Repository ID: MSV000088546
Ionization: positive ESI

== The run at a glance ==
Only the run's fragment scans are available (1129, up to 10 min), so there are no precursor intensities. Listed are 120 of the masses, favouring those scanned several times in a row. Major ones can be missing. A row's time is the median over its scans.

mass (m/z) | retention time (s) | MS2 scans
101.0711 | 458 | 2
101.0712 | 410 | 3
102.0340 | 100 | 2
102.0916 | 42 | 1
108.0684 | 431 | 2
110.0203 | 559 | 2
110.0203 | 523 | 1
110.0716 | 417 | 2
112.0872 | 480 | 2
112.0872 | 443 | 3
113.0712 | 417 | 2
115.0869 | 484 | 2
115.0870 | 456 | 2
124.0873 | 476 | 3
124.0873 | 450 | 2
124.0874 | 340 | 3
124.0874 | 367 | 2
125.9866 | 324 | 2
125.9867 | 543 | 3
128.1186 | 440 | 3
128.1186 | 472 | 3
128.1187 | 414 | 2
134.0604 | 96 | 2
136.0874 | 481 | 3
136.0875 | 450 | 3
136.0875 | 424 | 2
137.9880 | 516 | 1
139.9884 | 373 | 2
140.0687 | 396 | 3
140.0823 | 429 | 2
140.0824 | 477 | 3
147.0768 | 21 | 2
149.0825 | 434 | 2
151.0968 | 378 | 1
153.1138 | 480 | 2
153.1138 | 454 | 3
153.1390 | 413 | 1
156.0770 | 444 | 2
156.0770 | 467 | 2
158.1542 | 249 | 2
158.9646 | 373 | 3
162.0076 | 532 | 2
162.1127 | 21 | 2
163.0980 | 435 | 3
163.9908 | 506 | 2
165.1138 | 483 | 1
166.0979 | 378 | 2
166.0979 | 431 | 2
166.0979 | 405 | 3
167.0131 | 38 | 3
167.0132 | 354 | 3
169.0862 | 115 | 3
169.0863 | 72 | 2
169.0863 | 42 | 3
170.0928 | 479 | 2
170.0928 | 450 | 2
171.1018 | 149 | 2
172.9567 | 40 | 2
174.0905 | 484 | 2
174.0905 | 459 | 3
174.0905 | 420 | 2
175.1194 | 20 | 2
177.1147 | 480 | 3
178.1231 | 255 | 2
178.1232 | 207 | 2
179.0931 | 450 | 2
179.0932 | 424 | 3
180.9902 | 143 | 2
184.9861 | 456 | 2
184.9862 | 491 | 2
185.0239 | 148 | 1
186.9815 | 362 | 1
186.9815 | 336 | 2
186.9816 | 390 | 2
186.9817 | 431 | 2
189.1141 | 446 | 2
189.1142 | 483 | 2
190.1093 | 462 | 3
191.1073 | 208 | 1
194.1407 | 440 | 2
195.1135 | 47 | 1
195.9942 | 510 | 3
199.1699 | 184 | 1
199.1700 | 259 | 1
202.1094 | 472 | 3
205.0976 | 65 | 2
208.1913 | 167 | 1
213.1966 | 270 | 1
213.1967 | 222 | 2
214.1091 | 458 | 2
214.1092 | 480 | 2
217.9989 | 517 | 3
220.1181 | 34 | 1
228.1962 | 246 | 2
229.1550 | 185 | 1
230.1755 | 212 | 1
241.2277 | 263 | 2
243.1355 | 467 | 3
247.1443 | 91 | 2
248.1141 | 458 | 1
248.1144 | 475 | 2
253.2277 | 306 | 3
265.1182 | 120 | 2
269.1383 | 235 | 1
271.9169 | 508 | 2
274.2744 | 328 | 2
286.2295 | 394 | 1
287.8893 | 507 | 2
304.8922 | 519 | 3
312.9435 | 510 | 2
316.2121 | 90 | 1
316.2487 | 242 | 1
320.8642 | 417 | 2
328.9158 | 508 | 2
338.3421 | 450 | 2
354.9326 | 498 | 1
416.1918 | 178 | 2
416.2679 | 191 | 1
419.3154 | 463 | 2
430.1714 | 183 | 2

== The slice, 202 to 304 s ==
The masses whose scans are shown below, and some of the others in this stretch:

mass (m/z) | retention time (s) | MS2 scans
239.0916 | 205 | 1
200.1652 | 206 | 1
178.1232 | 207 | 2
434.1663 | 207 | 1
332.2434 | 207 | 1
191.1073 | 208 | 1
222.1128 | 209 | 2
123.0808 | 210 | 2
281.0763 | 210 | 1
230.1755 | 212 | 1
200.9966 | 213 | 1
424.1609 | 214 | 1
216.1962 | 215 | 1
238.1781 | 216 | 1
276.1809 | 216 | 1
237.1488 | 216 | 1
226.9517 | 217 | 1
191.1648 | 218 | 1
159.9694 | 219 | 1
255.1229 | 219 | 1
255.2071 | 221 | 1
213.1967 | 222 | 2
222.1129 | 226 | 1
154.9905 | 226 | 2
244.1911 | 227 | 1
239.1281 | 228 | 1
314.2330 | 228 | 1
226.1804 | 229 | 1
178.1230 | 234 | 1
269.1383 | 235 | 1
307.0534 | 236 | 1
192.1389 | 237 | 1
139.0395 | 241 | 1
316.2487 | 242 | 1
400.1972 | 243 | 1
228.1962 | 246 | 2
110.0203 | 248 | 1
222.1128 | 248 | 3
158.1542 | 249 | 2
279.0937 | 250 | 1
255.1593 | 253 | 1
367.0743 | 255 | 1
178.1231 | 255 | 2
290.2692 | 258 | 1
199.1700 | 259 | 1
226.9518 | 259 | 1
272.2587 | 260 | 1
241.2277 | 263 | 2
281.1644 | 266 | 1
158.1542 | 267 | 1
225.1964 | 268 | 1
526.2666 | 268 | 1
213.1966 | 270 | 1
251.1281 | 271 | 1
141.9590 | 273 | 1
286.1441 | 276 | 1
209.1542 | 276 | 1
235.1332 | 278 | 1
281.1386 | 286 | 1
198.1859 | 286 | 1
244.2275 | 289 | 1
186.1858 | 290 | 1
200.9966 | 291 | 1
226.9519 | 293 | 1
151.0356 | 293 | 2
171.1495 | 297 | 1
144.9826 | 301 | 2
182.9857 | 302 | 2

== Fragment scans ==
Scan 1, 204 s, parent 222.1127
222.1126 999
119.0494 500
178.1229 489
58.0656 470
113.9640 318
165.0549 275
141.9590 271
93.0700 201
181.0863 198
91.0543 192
Composition C12H16NO3+; not identified further.
Peaks: 222.1126 = precursor; 181.0863 = C10H13O3+ (loss of C2H3N); 178.1229 = C11H16NO+ (loss of CO2); 165.0549 = C9H9O3+ (loss of C3H7N); 119.0494 = C8H7O+; 93.0700 = C7H9+; 91.0543 = C7H7+; 58.0656 = C3H8N+

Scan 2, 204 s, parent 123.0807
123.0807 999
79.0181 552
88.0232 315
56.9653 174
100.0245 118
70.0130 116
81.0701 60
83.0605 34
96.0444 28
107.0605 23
Likely formula C8H10O ([M+H]+, ion C8H11O+).

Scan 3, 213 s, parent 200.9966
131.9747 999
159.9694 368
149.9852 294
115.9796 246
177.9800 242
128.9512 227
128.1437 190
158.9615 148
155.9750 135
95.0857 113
Likely inorganic or metal-containing ion.

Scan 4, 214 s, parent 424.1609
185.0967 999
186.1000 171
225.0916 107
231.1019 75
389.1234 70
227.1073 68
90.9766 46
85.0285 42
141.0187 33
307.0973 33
[M+NH4]+ of C20H22O9; a weak lead is Naproxen Glucuronide, COc1ccc2cc(C(C)C(=O)OC3OC(C(=O)O)C(O)C(O)C3O)ccc2c1 or something close to it.
Peaks: 389.1234 = C20H21O8+ (loss of H2O + NH3); 231.1019 = C14H15O3+; 227.1073 = C15H15O2+; 225.0916 = C15H13O2+; 185.0967 = C13H13O+; 85.0285 = C4H5O2+

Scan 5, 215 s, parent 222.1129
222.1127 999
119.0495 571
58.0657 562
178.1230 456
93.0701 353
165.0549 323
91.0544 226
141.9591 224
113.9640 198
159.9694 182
Composition C12H16NO3+; not identified further.
Peaks: 222.1127 = precursor; 178.1230 = C11H16NO+ (loss of CO2); 165.0549 = C9H9O3+ (loss of C3H7N); 119.0495 = C8H7O+; 93.0701 = C7H9+; 91.0544 = C7H7+; 58.0657 = C3H8N+

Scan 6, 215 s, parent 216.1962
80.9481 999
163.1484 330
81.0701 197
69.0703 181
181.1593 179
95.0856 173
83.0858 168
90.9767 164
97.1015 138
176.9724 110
Composition C12H26NO2+; not identified further.
Peaks: 181.1593 = C12H21O+ (loss of H2O + NH3); 163.1484 = C12H19+ (loss of 2 H2O + NH3); 97.1015 = C7H13+; 95.0856 = C7H11+; 83.0858 = C6H11+; 81.0701 = C6H9+; 69.0703 = C5H9+

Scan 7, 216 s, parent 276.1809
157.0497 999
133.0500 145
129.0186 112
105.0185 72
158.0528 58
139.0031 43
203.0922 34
Ion formula probably C13H26NO5+. A better scan would help confirm this. Much of the strong signal is not assigned to this ion.

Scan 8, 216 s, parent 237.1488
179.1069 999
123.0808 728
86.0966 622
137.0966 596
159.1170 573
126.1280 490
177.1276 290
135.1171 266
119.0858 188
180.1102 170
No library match. No confident formula. Losses from the precursor: C2H4O2 to 177.1276. Small ions: 159.1170 C12H15+, 137.0966 C9H13O+, 135.1171 C10H15+, 126.1280 C8H16N+, 123.0808 C8H11O+, 119.0858 C9H11+, 86.0966 C5H12N+. Often a marker: 86.0966 (leucine or isoleucine immonium); isomers are possible.

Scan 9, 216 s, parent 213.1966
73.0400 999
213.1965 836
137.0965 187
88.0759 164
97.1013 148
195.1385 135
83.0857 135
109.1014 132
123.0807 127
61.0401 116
Likely formula C12H24N2O ([M+H]+, ion C12H25N2O+).
Peaks: 213.1965 = precursor; 109.1014 = C8H13+; 97.1013 = C7H13+; 88.0759 = C4H10NO+; 83.0857 = C6H11+; 73.0400 = C2H5N2O+

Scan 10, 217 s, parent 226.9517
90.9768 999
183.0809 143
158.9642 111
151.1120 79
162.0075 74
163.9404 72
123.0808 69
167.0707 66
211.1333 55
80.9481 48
Likely salt cluster ion. A better scan would help confirm this.

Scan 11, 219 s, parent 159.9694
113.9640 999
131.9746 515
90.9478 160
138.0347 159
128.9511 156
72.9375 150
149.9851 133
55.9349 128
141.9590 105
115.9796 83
Likely inorganic or metal-containing ion.

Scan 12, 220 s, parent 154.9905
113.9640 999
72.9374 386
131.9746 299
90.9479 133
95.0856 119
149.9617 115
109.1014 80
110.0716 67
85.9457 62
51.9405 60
Likely inorganic or metal-containing ion.

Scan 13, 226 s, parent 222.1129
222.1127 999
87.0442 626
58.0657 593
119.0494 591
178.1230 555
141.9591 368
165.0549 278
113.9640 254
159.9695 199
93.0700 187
Composition C12H16NO3+; not identified further.
Peaks: 222.1127 = precursor; 178.1230 = C11H16NO+ (loss of CO2); 165.0549 = C9H9O3+ (loss of C3H7N); 119.0494 = C8H7O+; 93.0700 = C7H9+; 87.0442 = C4H7O2+; 58.0657 = C3H8N+

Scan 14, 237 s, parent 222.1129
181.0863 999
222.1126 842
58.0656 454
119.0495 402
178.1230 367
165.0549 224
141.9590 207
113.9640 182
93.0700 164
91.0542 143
Composition C12H16NO3+; not identified further.
Peaks: 222.1126 = precursor; 181.0863 = C10H13O3+ (loss of C2H3N); 178.1230 = C11H16NO+ (loss of CO2); 165.0549 = C9H9O3+ (loss of C3H7N); 119.0495 = C8H7O+; 93.0700 = C7H9+; 91.0542 = C7H7+; 58.0656 = C3H8N+

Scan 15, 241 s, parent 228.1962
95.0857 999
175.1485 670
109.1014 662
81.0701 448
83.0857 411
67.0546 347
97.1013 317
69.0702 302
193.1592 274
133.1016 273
Composition C13H26NO2+; not identified further. Class: Fatty Acyls.
Peaks: 193.1592 = C13H21O+ (loss of H2O + NH3); 175.1485 = C13H19+ (loss of 2 H2O + NH3); 133.1016 = C10H13+; 109.1014 = C8H13+; 97.1013 = C7H13+; 95.0857 = C7H11+; 83.0857 = C6H11+; 81.0701 = C6H9+; 69.0702 = C5H9+; 67.0546 = C5H7+

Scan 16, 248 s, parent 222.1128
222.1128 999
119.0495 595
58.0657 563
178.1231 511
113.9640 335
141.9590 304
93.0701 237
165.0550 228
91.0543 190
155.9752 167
Composition C12H16NO3+; not identified further.
Peaks: 222.1128 = precursor; 178.1231 = C11H16NO+ (loss of CO2); 165.0550 = C9H9O3+ (loss of C3H7N); 119.0495 = C8H7O+; 93.0701 = C7H9+; 91.0543 = C7H7+; 58.0657 = C3H8N+

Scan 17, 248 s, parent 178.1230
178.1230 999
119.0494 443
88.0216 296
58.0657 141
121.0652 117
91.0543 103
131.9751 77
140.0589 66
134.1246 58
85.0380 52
Composition C11H16NO+; not identified further.
Candidates for C11H16NO [M]+, with the chance of each: (3-formylphenyl)methyl-trimethylazanium, C[N+](C)(C)Cc1cccc(C=O)c1, p=0.16; (2-formylphenyl)methyl-trimethylazanium, C[N+](C)(C)Cc1ccccc1C=O, p=0.16; trimethyl(phenacyl)azanium, C[N+](C)(C)CC(=O)c1ccccc1, p=0.16; (4-formylphenyl)methyl-trimethylazanium, C[N+](C)(C)Cc1ccc(C=O)cc1, p=0.04; other, p=0.48
Peaks: 178.1230 = precursor; 121.0652 = C8H9O+ (loss of C3H7N); 119.0494 = C8H7O+ (loss of C3H9N); 91.0543 = C7H7+ (loss of C4H9NO); 58.0657 = C3H8N+

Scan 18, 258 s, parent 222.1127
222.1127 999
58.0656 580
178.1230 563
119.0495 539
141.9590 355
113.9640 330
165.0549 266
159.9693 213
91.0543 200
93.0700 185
Composition C12H16NO3+; not identified further.
Peaks: 222.1127 = precursor; 178.1230 = C11H16NO+ (loss of CO2); 165.0549 = C9H9O3+ (loss of C3H7N); 119.0495 = C8H7O+; 93.0700 = C7H9+; 91.0543 = C7H7+; 58.0656 = C3H8N+

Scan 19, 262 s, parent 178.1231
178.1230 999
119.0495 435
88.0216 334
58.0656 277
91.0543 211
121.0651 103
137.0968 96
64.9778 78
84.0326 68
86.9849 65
Composition C11H16NO+; not identified further.
Peaks: 178.1230 = precursor; 137.0968 = C9H13O+ (loss of C2H3N); 121.0651 = C8H9O+ (loss of C3H7N); 119.0495 = C8H7O+ (loss of C3H9N); 91.0543 = C7H7+ (loss of C4H9NO); 58.0656 = C3H8N+

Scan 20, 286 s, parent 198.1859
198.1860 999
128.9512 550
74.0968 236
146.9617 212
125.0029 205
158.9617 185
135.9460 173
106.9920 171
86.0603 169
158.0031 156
Composition C12H24NO+; not identified further. A better scan would help confirm this. Much of the strong signal is not assigned to this ion.

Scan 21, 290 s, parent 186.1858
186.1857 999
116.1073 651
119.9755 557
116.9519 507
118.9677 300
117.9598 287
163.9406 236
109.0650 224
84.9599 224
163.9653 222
Likely formula C11H23NO ([M+H]+, ion C11H24NO+). Much of the strong signal is not assigned to this ion.

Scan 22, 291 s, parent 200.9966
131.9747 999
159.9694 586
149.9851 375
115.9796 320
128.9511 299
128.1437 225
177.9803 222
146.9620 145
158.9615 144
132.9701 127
Likely inorganic or metal-containing ion.

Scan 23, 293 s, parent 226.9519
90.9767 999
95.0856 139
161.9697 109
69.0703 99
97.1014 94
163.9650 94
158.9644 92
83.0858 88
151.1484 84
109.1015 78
Likely salt cluster ion. A better scan would help confirm this.

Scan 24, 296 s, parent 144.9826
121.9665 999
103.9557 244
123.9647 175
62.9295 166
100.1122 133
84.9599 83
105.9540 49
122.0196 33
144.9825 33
Likely inorganic or metal-containing ion.

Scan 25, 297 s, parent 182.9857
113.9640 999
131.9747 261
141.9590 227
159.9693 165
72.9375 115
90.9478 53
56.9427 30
Likely inorganic or metal-containing ion.

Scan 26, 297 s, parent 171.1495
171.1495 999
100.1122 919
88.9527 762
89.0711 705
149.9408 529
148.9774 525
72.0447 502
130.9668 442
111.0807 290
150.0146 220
Likely formula C9H18N2O ([M+H]+, ion C9H19N2O+).

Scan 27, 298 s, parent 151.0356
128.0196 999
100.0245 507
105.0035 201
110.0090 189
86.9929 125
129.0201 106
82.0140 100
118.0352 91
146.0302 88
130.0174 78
Probably not a sample metabolite as such: magnesium adduct ion, MgC5H7N2O2+.

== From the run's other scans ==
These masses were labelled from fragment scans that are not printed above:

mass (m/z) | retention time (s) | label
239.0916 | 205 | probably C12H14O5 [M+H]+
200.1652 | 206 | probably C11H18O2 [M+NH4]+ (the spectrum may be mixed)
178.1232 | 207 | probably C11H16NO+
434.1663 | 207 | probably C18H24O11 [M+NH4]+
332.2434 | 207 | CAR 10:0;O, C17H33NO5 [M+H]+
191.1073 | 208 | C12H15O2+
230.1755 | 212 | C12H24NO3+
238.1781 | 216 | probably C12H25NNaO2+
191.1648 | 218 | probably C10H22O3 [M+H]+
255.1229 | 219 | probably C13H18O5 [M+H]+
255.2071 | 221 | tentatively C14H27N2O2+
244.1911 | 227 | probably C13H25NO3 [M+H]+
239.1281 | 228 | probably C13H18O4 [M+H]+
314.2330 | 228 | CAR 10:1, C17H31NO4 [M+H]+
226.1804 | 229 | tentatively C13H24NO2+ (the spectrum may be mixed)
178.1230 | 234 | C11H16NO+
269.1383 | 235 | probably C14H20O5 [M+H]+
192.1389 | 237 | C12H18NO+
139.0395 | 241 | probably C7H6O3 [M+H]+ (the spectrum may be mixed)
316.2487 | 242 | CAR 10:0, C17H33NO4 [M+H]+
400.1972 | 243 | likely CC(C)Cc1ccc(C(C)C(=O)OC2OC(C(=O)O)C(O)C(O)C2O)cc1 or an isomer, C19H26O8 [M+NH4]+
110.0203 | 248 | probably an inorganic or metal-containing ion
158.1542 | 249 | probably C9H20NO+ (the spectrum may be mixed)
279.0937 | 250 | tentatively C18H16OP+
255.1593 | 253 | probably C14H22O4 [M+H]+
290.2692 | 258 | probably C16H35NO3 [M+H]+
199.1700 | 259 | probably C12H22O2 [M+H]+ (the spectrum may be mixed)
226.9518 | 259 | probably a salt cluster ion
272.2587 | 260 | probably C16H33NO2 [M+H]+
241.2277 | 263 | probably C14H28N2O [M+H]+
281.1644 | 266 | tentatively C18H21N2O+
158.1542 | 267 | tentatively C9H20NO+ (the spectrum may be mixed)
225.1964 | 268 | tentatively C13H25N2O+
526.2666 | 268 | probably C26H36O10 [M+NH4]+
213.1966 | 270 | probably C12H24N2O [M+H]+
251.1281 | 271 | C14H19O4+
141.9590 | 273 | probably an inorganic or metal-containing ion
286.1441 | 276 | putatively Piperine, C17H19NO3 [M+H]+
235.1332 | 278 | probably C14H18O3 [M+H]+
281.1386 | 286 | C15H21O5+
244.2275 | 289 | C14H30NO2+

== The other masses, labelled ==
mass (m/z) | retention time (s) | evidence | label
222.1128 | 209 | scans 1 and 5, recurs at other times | C12H16NO3+ (perhaps background, or a peak's tail)
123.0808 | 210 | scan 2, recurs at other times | probably C8H10O [M+H]+ (perhaps background, or a peak's tail)
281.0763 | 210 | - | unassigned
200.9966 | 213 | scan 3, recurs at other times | probably an inorganic or metal-containing ion (perhaps background, or a peak's tail)
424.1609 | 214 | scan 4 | tentatively Naproxen Glucuronide or an isomer, C20H22O9 [M+NH4]+
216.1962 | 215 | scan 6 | C12H26NO2+
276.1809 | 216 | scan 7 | tentatively C13H26NO5+ (the spectrum may be mixed)
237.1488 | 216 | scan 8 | unassigned
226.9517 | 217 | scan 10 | probably a salt cluster ion
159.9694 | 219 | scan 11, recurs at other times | probably an inorganic or metal-containing ion (perhaps background, or a peak's tail)
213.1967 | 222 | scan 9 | probably C12H24N2O [M+H]+
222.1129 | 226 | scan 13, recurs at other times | C12H16NO3+ (perhaps background, or a peak's tail)
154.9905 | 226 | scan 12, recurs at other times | probably an inorganic or metal-containing ion (perhaps background, or a peak's tail)
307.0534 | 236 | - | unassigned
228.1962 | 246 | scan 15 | C13H26NO2+
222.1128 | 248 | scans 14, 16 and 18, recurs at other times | C12H16NO3+ (perhaps background, or a peak's tail)
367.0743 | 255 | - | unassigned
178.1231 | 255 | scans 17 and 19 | C11H16NO+
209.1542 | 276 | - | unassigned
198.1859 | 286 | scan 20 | probably C12H24NO+ (the spectrum may be mixed)
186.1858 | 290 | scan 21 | probably C11H23NO [M+H]+ (the spectrum may be mixed)
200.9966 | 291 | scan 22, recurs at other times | probably an inorganic or metal-containing ion (perhaps background, or a peak's tail)
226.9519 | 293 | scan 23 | probably a salt cluster ion
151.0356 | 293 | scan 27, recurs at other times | probably a magnesium adduct ion (perhaps background, or a peak's tail)
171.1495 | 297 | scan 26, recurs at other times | probably C9H18N2O [M+H]+ (perhaps background, or a peak's tail)
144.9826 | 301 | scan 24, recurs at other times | probably an inorganic or metal-containing ion (perhaps background, or a peak's tail)
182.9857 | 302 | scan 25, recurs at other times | probably an inorganic or metal-containing ion (perhaps background, or a peak's tail)